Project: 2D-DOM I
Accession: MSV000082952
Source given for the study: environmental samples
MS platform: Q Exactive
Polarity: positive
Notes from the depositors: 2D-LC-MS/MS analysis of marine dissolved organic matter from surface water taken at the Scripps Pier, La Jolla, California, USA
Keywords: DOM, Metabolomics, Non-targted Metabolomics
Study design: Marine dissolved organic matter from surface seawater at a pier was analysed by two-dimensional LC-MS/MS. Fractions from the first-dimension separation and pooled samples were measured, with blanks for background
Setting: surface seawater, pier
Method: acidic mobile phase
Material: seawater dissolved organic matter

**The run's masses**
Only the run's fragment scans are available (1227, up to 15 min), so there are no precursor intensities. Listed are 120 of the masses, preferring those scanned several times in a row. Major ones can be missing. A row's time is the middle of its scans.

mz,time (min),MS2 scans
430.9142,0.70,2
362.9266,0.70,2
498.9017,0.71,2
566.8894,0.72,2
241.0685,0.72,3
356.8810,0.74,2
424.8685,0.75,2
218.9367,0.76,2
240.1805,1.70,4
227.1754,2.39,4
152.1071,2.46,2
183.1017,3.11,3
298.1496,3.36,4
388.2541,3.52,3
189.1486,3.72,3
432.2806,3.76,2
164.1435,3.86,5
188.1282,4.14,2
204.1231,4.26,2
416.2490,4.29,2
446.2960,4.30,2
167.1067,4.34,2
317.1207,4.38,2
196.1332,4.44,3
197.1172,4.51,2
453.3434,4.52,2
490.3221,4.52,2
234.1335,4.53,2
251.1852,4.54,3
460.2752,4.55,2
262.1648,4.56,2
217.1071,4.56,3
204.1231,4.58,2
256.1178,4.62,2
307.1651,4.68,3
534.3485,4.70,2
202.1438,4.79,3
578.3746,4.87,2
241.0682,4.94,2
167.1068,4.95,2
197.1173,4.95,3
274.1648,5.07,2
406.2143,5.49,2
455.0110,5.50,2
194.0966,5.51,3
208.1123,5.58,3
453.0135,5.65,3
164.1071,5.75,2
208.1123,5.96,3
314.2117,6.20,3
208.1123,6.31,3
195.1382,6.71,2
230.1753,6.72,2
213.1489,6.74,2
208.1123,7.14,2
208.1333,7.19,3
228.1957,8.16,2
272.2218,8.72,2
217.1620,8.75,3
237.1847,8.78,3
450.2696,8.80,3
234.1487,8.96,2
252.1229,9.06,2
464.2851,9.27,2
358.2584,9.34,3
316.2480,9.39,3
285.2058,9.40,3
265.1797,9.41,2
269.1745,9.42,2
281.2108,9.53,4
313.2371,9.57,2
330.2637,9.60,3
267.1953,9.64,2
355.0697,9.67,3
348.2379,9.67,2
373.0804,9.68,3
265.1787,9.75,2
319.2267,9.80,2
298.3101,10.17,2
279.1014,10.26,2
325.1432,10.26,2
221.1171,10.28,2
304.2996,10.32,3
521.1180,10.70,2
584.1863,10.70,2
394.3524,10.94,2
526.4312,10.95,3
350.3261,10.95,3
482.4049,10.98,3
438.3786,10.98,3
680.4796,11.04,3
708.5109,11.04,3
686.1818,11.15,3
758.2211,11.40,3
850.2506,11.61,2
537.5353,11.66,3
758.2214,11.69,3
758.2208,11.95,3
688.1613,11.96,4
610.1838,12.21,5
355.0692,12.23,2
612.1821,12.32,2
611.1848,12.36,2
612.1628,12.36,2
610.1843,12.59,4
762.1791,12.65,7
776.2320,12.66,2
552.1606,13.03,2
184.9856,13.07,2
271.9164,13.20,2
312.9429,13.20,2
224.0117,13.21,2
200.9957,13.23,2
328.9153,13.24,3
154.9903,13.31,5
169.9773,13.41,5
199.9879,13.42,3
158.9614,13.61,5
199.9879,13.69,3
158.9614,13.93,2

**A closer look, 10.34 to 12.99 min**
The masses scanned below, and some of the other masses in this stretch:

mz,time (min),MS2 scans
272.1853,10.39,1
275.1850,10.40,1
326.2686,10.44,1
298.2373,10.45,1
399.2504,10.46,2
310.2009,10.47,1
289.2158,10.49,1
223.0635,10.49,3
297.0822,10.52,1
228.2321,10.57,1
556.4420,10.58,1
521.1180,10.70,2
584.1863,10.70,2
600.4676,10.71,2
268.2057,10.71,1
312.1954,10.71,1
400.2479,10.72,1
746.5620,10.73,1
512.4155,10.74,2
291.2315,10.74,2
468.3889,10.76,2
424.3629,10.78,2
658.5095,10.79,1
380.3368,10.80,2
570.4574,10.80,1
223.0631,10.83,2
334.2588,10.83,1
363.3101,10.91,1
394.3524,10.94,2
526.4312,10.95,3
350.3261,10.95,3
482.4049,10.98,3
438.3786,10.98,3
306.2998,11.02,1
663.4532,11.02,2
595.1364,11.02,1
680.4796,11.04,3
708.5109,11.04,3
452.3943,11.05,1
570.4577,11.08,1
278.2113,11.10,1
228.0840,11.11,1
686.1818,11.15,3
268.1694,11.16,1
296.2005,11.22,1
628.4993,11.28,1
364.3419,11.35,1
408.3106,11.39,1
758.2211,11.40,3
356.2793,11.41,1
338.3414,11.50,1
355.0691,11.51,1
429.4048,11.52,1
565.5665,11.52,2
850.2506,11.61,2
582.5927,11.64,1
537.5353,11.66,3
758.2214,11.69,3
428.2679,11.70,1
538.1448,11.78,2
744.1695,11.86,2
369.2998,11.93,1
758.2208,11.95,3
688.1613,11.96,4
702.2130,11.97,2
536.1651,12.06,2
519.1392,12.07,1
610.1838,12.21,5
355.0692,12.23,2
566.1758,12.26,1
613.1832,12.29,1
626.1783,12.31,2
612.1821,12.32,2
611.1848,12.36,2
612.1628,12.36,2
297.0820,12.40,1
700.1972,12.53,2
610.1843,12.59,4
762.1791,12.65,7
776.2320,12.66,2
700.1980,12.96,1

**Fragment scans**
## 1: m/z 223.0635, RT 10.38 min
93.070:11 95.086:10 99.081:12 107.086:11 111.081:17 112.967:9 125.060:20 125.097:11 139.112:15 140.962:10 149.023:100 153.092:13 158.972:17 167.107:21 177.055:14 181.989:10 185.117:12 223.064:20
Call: Low-mass fragments fit 125.097 C8H13O+, 111.081 C7H11O+, 107.086 C8H11+, 99.081 C6H11O+, 93.070 C7H9+.

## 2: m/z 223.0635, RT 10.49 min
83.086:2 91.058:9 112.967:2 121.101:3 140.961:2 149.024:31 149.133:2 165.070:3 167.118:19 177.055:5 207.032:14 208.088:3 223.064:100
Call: No confident match or formula.

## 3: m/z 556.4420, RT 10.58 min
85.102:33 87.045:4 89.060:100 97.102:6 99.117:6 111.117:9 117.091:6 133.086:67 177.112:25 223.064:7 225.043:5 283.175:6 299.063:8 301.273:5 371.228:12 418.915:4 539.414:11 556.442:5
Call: Tentatively Octaethylene glycol monododecyl ether, CCCCCCCCCCCCOCCOCCOCCOCCOCCOCCOCCOCCO or a related isomer (C28H58O9, [M+NH4]+). Likely class: Organooxygen compounds.
Annotated peaks: m/z 556.442 C28H62NO9+ precursor; m/z 371.228 C16H35O9+; m/z 283.175 C12H27O7+; m/z 177.112 C8H17O4+; m/z 133.086 C6H13O3+; m/z 117.091 C6H13O2+; m/z 111.117 C8H15+; m/z 99.117 C7H15+; m/z 97.102 C7H13+; m/z 89.060 C4H9O2+; m/z 87.045 C4H7O2+; m/z 85.102 C6H13+

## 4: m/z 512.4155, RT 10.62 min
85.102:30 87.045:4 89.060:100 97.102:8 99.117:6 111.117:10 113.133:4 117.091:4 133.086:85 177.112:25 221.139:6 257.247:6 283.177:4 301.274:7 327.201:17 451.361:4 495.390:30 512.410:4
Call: Likely Dodecylheptaglycol, CCCCCCCCCCCCOCCOCCOCCOCCOCCOCCOCCO or a close isomer (C26H54O8, [M+NH4]+).
Annotated peaks: m/z 495.390 C26H55O8+ (loss of NH3); m/z 327.201 C14H31O8+; m/z 257.247 C16H33O2+; m/z 221.139 C10H21O5+; m/z 177.112 C8H17O4+; m/z 133.086 C6H13O3+; m/z 113.133 C8H17+; m/z 111.117 C8H15+; m/z 99.117 C7H15+; m/z 97.102 C7H13+; m/z 89.060 C4H9O2+; m/z 87.045 C4H7O2+; m/z 85.102 C6H13+

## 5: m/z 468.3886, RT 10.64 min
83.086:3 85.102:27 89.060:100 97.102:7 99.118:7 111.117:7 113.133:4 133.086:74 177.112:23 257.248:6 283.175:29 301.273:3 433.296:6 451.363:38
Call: Ion C24H54NO7+, likely [M+NH4]+ of C24H50O7; structure open.
Possible structures for C24H50O7 [M+NH4]+ (probability): Hexaethylene glycol monododecyl ether, CCCCCCCCCCCCOCCOCCOCCOCCOCCOCCO (0.38); CCCCCCCCCCC(C)OCCOCCOCCOCCOCCOCCO (in silico) (0.05); none of these (0.57)
Annotated peaks: m/z 451.363 C24H51O7+ (loss of NH3); m/z 283.175 C12H27O7+; m/z 257.248 C16H33O2+; m/z 111.117 C8H15+; m/z 99.118 C7H15+; m/z 97.102 C7H13+; m/z 85.102 C6H13+

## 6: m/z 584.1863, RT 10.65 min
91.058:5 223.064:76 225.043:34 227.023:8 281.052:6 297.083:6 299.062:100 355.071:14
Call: Likely siloxane background ion.

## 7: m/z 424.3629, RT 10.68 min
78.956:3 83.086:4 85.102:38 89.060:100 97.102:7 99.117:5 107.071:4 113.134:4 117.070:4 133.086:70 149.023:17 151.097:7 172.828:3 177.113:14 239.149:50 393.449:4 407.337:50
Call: Likely Laureth-5, CCCCCCCCCCCCOCCOCCOCCOCCOCCO or a close isomer (C22H46O6, [M+NH4]+). Likely class: Organooxygen compounds.
Annotated peaks: m/z 407.337 C22H47O6+ (loss of NH3); m/z 239.149 C10H23O6+; m/z 151.097 C6H15O4+; m/z 99.117 C7H15+; m/z 97.102 C7H13+; m/z 85.102 C6H13+

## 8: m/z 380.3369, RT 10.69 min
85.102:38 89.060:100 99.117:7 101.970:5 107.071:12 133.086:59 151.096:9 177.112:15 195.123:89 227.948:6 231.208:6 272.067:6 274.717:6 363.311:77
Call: Likely 3,6,9,12-Tetraoxatetracosan-1-ol, CCCCCCCCCCCCOCCOCCOCCOCCO or a close isomer (C20H42O5, [M+NH4]+).
Annotated peaks: m/z 363.311 C20H43O5+ (loss of NH3); m/z 195.123 C8H19O5+; m/z 151.096 C6H15O4+; m/z 107.071 C4H11O3+; m/z 99.117 C7H15+; m/z 85.102 C6H13+

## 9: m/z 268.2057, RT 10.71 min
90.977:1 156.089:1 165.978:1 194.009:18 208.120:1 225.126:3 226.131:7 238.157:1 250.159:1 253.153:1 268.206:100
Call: The ion is C19H26N+. Another ion of the same compound would help confirm this.

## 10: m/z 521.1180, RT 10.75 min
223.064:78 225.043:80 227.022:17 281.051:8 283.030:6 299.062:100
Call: Likely siloxane background ion.

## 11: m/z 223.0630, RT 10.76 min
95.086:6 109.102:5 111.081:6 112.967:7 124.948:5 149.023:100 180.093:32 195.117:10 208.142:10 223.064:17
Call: Low-mass fragments fit 111.081 C7H11O+, 95.086 C7H11+.

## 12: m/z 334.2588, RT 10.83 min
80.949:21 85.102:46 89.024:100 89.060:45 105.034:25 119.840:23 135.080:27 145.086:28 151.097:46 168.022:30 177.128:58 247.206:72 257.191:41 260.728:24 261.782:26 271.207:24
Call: Formula candidates: C17H36NO5+, score 0.74. Under C17H36NO5+: peaks explained: 177.128 C12H17O+, 151.097 C6H15O4+, 145.086 C7H13O3+, 135.080 C9H11O+, 105.034 C7H5O+, 89.024 C3H5O3+, 85.102 C6H13+.

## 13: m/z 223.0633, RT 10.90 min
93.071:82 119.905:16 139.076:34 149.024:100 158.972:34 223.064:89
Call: Low-mass fragments fit 93.071 C7H9+.

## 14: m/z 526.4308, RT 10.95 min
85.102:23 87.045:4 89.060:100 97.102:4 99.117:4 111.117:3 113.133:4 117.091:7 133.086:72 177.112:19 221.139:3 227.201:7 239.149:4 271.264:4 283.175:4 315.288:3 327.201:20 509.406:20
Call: Ion C27H60NO8+, likely [M+NH4]+ of C27H56O8; structure open. Likely class: Organooxygen compounds.
Possible structures for C27H56O8 [M+NH4]+ (probability): CCCCCCCCCCCCCOCCOCCOCCOCCOCCOCCOCCO (0.19); CCCCCCCCCCCC(C)OCCOCCOCCOCCOCCOCCOCCO (in silico) (0.10); none of these (0.71)
Annotated peaks: m/z 509.406 C27H57O8+ (loss of NH3); m/z 327.201 C14H31O8+; m/z 271.264 C17H35O2+; m/z 227.201 C14H27O2+; m/z 117.091 C6H13O2+; m/z 87.045 C4H7O2+; m/z 85.102 C6H13+

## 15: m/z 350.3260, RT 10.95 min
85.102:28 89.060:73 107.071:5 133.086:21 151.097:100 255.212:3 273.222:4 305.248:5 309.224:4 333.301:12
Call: Tentatively 2-[2-(2-tridecoxyethoxy)ethoxy]ethanol, CCCCCCCCCCCCCOCCOCCOCCO or a related isomer (C19H40O4, [M+NH4]+).
Annotated peaks: m/z 333.301 C19H41O4+ (loss of NH3); m/z 151.097 C6H15O4+; m/z 107.071 C4H11O3+; m/z 85.102 C6H13+

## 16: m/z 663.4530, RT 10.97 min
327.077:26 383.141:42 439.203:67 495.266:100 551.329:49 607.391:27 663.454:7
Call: Neutral losses: C4H8 to 607.391. Formula candidates: C44H59N2O3+, score 0.11.

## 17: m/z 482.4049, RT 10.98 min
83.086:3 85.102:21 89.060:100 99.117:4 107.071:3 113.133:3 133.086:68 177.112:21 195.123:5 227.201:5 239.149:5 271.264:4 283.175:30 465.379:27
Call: Ion C25H56NO7+, likely [M+NH4]+ of C25H52O7; structure open.
Annotated peaks: m/z 465.379 C25H53O7+ (loss of NH3); m/z 283.175 C12H27O7+; m/z 239.149 C10H23O6+; m/z 227.201 C14H27O2+; m/z 195.123 C8H19O5+; m/z 99.117 C7H15+; m/z 85.102 C6H13+

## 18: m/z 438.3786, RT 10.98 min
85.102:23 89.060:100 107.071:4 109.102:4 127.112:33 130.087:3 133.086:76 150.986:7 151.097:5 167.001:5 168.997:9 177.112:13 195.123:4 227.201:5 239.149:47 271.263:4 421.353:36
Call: Ion C23H52NO6+, likely [M+NH4]+ of C23H48O6; structure open.
Annotated peaks: m/z 421.353 C23H49O6+ (loss of NH3); m/z 239.149 C10H23O6+; m/z 227.201 C14H27O2+; m/z 195.123 C8H19O5+; m/z 151.097 C6H15O4+; m/z 127.112 C8H15O+; m/z 107.071 C4H11O3+; m/z 85.102 C6H13+

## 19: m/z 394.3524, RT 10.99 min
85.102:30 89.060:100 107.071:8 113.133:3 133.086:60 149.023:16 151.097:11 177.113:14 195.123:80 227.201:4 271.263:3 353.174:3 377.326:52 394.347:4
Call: Ion C21H48NO5+, likely [M+NH4]+ of C21H44O5; structure open. Likely class: Organooxygen compounds.
Possible structures for C21H44O5 [M+NH4]+ (probability): 2-[2-[2-(2-tridecoxyethoxy)ethoxy]ethoxy]ethanol, CCCCCCCCCCCCCOCCOCCOCCOCCO (0.13); 2-[2-[2-(2-tridecan-7-yloxyethoxy)ethoxy]ethoxy]ethanol, CCCCCCC(CCCCCC)OCCOCCOCCOCCO (0.06); CCCCCCCCCCCC(C)OCCOCCOCCOCCO (in silico) (0.04); none of these (0.77)
Annotated peaks: m/z 377.326 C21H45O5+ (loss of NH3); m/z 195.123 C8H19O5+; m/z 151.097 C6H15O4+; m/z 107.071 C4H11O3+; m/z 85.102 C6H13+

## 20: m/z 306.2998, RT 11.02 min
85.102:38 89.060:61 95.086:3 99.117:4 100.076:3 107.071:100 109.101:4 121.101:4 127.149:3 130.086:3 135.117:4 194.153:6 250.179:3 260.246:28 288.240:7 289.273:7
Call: Ion C17H40NO3+, likely [M+NH4]+ of C17H36O3; structure open.
Possible structures for C17H36O3 [M+NH4]+ (probability): 2-(2-tridecoxyethoxy)ethanol, CCCCCCCCCCCCCOCCOCCO (0.16); 2-[2-(11-methyldodecoxy)ethoxy]ethanol, CC(C)CCCCCCCCCCOCCOCCO (0.08); CCC(C)CCCCCCCCCOCCOCCO (in silico) (0.03); none of these (0.73)
Annotated peaks: m/z 135.117 C10H15+; m/z 109.101 C8H13+; m/z 107.071 C4H11O3+; m/z 85.102 C6H13+

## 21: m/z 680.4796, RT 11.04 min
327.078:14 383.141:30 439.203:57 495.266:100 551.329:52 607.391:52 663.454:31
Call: Likely Tris(2,4-di-tert-butylphenyl)phosphate, CC(C)(C)c1ccc(OP(=O)(Oc2ccc(C(C)(C)C)cc2C(C)(C)C)Oc2ccc(C(C)(C)C)cc2C(C)(C)C)c(C(C)(C)C)c1 (C42H63O4P, [M+NH4]+).
Possible structures for C42H63O4P [M+NH4]+ (probability): Tris(2,4-di-tert-butylphenyl)phosphate, CC(C)(C)c1ccc(OP(=O)(Oc2ccc(C(C)(C)C)cc2C(C)(C)C)Oc2ccc(C(C)(C)C)cc2C(C)(C)C)c(C(C)(C)C)c1 (0.84); none of these (0.16)
Annotated peaks: m/z 663.454 C42H64O4P+ (loss of NH3); m/z 607.391 C38H56O4P+ (loss of C4H11N); m/z 551.329 C34H48O4P+; m/z 495.266 C30H40O4P+; m/z 439.203 C26H32O4P+; m/z 383.141 C22H24O4P+; m/z 327.078 C18H16O4P+

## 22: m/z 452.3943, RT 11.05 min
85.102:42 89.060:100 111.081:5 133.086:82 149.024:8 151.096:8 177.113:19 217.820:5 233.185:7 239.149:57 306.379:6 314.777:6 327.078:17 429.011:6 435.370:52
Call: Tentatively CCCCCCCCCCCCCCOCCOCCOCCOCCOCCO or a related isomer (C24H50O6, [M+NH4]+).
Annotated peaks: m/z 435.370 C24H51O6+ (loss of NH3); m/z 239.149 C10H23O6+; m/z 151.096 C6H15O4+; m/z 111.081 C7H11O+; m/z 85.102 C6H13+

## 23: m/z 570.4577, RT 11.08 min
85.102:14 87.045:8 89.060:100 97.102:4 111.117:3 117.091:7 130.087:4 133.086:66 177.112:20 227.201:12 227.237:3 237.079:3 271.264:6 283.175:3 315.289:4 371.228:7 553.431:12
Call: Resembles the [M+NH4]+ spectrum of Polidocanol (CCCCCCCCCCCCOCCOCCOCCOCCOCCOCCOCCOCCOCCO, m/z 600.4681); the precursor differs by -CH2O. (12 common, 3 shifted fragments) Ion C29H64NO9+, neutral C29H60O9. Treat the relationship as a lead only.
Annotated peaks: m/z 553.431 C29H61O9+ (loss of NH3); m/z 371.228 C16H35O9+; m/z 283.175 C12H27O7+; m/z 271.264 C17H35O2+; m/z 227.237 C15H31O+; m/z 177.112 C8H17O4+; m/z 133.086 C6H13O3+; m/z 117.091 C6H13O2+; m/z 111.117 C8H15+; m/z 97.102 C7H13+; m/z 89.060 C4H9O2+; m/z 87.045 C4H7O2+; m/z 85.102 C6H13+

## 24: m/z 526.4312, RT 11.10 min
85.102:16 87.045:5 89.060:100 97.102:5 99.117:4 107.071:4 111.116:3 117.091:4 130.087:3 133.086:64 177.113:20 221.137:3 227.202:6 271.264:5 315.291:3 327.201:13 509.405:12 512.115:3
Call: Ion C27H60NO8+, likely [M+NH4]+ of C27H56O8; structure open.
Possible structures for C27H56O8 [M+NH4]+ (probability): CCCCCCCCCCCCCOCCOCCOCCOCCOCCOCCOCCO (0.19); CCCCCCCCCCCC(C)OCCOCCOCCOCCOCCOCCOCCO (in silico) (0.10); none of these (0.71)
Annotated peaks: m/z 509.405 C27H57O8+ (loss of NH3); m/z 327.201 C14H31O8+; m/z 271.264 C17H35O2+; m/z 227.202 C14H27O2+; m/z 97.102 C7H13+; m/z 87.045 C4H7O2+; m/z 85.102 C6H13+

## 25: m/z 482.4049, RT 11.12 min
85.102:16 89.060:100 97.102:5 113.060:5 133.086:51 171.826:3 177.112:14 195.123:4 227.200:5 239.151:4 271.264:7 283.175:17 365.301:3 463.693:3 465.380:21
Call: Ion C25H56NO7+, likely [M+NH4]+ of C25H52O7; structure open. Likely class: Organooxygen compounds.
Annotated peaks: m/z 465.380 C25H53O7+ (loss of NH3); m/z 283.175 C12H27O7+; m/z 227.200 C14H27O2+; m/z 195.123 C8H19O5+; m/z 113.060 C6H9O2+; m/z 97.102 C7H13+; m/z 85.102 C6H13+

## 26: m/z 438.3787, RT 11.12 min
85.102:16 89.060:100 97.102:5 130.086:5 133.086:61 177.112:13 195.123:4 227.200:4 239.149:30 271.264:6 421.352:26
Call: Ion C23H52NO6+, likely [M+NH4]+ of C23H48O6; structure open.
Annotated peaks: m/z 239.149 C10H23O6+; m/z 195.123 C8H19O5+; m/z 97.102 C7H13+; m/z 85.102 C6H13+

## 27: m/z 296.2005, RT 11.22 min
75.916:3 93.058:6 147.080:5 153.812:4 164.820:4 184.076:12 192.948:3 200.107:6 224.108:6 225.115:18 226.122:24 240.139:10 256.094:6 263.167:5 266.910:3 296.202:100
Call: Neutral losses: C4H8 to 240.139. Low-mass fragments fit 147.080 C10H11O+.

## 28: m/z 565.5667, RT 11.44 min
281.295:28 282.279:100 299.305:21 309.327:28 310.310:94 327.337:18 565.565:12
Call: Ion C36H73N2O2+, likely [M+H]+ of C36H72N2O2; structure open. Likely class: Fatty Acyls.
Possible structures for C36H72N2O2 [M+H]+ (probability): N-[2-(hexadecanoylamino)ethyl]octadecanamide, CCCCCCCCCCCCCCCCCC(=O)NCCNC(=O)CCCCCCCCCCCCCCC (0.61); none of these (0.39)
Annotated peaks: m/z 565.565 C36H73N2O2+ precursor; m/z 327.337 C20H43N2O+; m/z 310.310 C20H40NO+; m/z 309.327 C20H41N2+; m/z 282.279 C18H36NO+; m/z 281.295 C18H37N2+

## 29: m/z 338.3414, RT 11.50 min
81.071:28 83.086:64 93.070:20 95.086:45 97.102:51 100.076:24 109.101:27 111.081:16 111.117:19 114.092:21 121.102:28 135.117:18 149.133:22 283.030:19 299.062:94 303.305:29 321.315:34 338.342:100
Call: The ion is C22H44NO+.
Annotated peaks: m/z 338.342 C22H44NO+ precursor; m/z 321.315 C22H41O+ (loss of NH3); m/z 303.305 C22H39+ (loss of H2O + NH3); m/z 149.133 C11H17+; m/z 135.117 C10H15+; m/z 121.102 C9H13+; m/z 114.092 C6H12NO+; m/z 111.117 C8H15+; m/z 111.081 C7H11O+; m/z 109.101 C8H13+; m/z 100.076 C5H10NO+; m/z 97.102 C7H13+; m/z 95.086 C7H11+; m/z 93.070 C7H9+; m/z 83.086 C6H11+; m/z 81.071 C6H9+

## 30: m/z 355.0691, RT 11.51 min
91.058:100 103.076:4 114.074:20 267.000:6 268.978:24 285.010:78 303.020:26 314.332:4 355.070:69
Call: Likely siloxane background ion.

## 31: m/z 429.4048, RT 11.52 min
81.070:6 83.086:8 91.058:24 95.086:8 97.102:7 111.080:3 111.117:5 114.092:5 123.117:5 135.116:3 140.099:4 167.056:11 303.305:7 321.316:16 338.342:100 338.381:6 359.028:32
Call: Ion formula probably C25H53N2O3+.
Annotated peaks: m/z 338.342 C22H44NO+ (loss of C3H9NO2); m/z 321.316 C22H41O+; m/z 303.305 C22H39+; m/z 123.117 C9H15+; m/z 114.092 C6H12NO+; m/z 111.117 C8H15+; m/z 97.102 C7H13+; m/z 95.086 C7H11+; m/z 83.086 C6H11+; m/z 81.070 C6H9+

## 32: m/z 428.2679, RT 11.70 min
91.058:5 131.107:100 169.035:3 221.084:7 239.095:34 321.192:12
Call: Low-mass fragments fit 131.107 C7H15O2+. Formula candidates: C19H42NO7S+, score 0.15.

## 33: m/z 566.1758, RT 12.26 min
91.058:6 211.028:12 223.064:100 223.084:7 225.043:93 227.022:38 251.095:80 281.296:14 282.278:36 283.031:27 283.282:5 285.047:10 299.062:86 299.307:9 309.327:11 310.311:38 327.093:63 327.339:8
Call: Likely siloxane background ion.

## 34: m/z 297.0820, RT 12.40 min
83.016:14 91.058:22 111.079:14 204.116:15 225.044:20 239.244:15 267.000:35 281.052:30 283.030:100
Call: Probably not a sample metabolite as such: iron adduct ion, FeC10H25O4S+.

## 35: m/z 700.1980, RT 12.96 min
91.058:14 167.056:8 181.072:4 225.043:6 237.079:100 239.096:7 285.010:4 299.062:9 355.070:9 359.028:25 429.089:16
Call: Likely siloxane background ion.

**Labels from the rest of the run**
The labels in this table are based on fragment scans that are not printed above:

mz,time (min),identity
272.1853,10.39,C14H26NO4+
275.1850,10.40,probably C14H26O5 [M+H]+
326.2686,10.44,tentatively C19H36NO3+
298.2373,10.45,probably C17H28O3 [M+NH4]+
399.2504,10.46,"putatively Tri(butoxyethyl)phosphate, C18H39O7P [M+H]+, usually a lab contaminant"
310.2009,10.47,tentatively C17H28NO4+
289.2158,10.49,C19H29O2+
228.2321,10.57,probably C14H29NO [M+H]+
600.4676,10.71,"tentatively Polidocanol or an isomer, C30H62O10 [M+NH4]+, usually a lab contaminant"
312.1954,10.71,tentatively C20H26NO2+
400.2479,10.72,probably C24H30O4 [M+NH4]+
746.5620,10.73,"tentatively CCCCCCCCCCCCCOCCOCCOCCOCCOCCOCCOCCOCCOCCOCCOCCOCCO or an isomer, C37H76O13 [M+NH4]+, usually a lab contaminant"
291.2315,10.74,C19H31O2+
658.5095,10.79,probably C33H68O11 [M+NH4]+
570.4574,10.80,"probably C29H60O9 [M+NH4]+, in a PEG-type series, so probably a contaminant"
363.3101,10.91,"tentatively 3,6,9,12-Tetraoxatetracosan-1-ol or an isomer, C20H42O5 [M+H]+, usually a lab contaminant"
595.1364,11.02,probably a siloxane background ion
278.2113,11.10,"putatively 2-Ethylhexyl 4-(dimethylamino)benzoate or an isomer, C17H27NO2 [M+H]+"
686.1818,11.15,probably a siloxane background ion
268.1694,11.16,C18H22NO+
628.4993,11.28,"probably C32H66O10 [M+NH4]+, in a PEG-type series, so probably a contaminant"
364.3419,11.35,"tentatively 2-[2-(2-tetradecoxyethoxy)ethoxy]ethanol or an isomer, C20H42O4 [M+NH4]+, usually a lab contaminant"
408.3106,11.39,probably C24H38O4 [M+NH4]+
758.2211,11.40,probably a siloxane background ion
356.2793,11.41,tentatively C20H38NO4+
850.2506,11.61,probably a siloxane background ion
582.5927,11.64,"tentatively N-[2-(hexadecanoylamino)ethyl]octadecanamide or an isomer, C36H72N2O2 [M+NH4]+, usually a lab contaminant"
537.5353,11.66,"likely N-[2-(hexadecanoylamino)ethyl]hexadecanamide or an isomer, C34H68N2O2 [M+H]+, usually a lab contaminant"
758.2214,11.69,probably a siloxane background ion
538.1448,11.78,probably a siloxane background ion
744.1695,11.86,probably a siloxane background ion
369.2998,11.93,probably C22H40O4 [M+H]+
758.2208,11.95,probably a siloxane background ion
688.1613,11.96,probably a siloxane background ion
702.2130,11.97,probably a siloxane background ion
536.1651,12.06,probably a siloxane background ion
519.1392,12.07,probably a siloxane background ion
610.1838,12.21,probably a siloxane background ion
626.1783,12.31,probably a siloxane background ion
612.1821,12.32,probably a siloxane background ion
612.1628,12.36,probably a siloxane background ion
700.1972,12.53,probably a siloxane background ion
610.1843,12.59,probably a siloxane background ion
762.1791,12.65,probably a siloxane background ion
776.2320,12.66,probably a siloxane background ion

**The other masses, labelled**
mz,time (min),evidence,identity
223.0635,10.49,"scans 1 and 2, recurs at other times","not assigned (perhaps background, or a peak's tail)"
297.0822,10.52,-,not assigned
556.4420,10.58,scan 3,"tentatively Octaethylene glycol monododecyl ether or an isomer, C28H58O9 [M+NH4]+, usually a lab contaminant"
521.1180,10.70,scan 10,probably a siloxane background ion
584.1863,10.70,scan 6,probably a siloxane background ion
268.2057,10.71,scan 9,probably C19H26N+
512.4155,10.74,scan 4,"likely Dodecylheptaglycol or an isomer, C26H54O8 [M+NH4]+, usually a lab contaminant"
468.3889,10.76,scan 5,"probably C24H50O7 [M+NH4]+, in a PEG-type series, so probably a contaminant"
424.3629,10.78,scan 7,"likely Laureth-5 or an isomer, C22H46O6 [M+NH4]+, usually a lab contaminant"
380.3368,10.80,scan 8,"likely 3,6,9,12-Tetraoxatetracosan-1-ol or an isomer, C20H42O5 [M+NH4]+, usually a lab contaminant"
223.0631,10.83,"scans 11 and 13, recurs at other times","not assigned (perhaps background, or a peak's tail)"
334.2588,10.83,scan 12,not assigned
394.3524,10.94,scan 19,"probably C21H44O5 [M+NH4]+, in a PEG-type series, so probably a contaminant"
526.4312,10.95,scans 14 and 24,"probably C27H56O8 [M+NH4]+, in a PEG-type series, so probably a contaminant"
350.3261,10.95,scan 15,"tentatively 2-[2-(2-tridecoxyethoxy)ethoxy]ethanol or an isomer, C19H40O4 [M+NH4]+, usually a lab contaminant"
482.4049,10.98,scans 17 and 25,"probably C25H52O7 [M+NH4]+, in a PEG-type series, so probably a contaminant"
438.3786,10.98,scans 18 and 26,"probably C23H48O6 [M+NH4]+, in a PEG-type series, so probably a contaminant"
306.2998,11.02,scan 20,"probably C17H36O3 [M+NH4]+, in a PEG-type series, so probably a contaminant"
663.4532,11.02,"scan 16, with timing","probably [M+H]+ of the molecule that gives 680.4796 (likely Tris(2,4-di-tert-butylphenyl)phosphate), usually a lab contaminant"
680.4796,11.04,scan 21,"likely Tris(2,4-di-tert-butylphenyl)phosphate, C42H63O4P [M+NH4]+, usually a lab contaminant"
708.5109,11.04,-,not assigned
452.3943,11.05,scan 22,"tentatively CCCCCCCCCCCCCCOCCOCCOCCOCCOCCO or an isomer, C24H50O6 [M+NH4]+, usually a lab contaminant"
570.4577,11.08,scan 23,"probably C29H60O9 [M+NH4]+, in a PEG-type series, so probably a contaminant"
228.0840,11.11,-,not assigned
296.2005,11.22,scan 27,not assigned
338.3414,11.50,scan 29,C22H44NO+
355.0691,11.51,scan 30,probably a siloxane background ion
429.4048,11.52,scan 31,tentatively C25H53N2O3+
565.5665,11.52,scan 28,probably C36H72N2O2 [M+H]+
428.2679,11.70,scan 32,not assigned
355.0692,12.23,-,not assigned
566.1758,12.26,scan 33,probably a siloxane background ion
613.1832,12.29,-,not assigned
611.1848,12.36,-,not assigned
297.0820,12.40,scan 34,probably an iron adduct ion
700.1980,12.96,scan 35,probably a siloxane background ion

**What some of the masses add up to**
- At 11.04 min, 2 masses probably come from one molecule, likely Tris(2,4-di-tert-butylphenyl)phosphate (C42H63O4P), usually a lab contaminant: 680.4796 [M+NH4]+ and 663.4532 [M+H]+.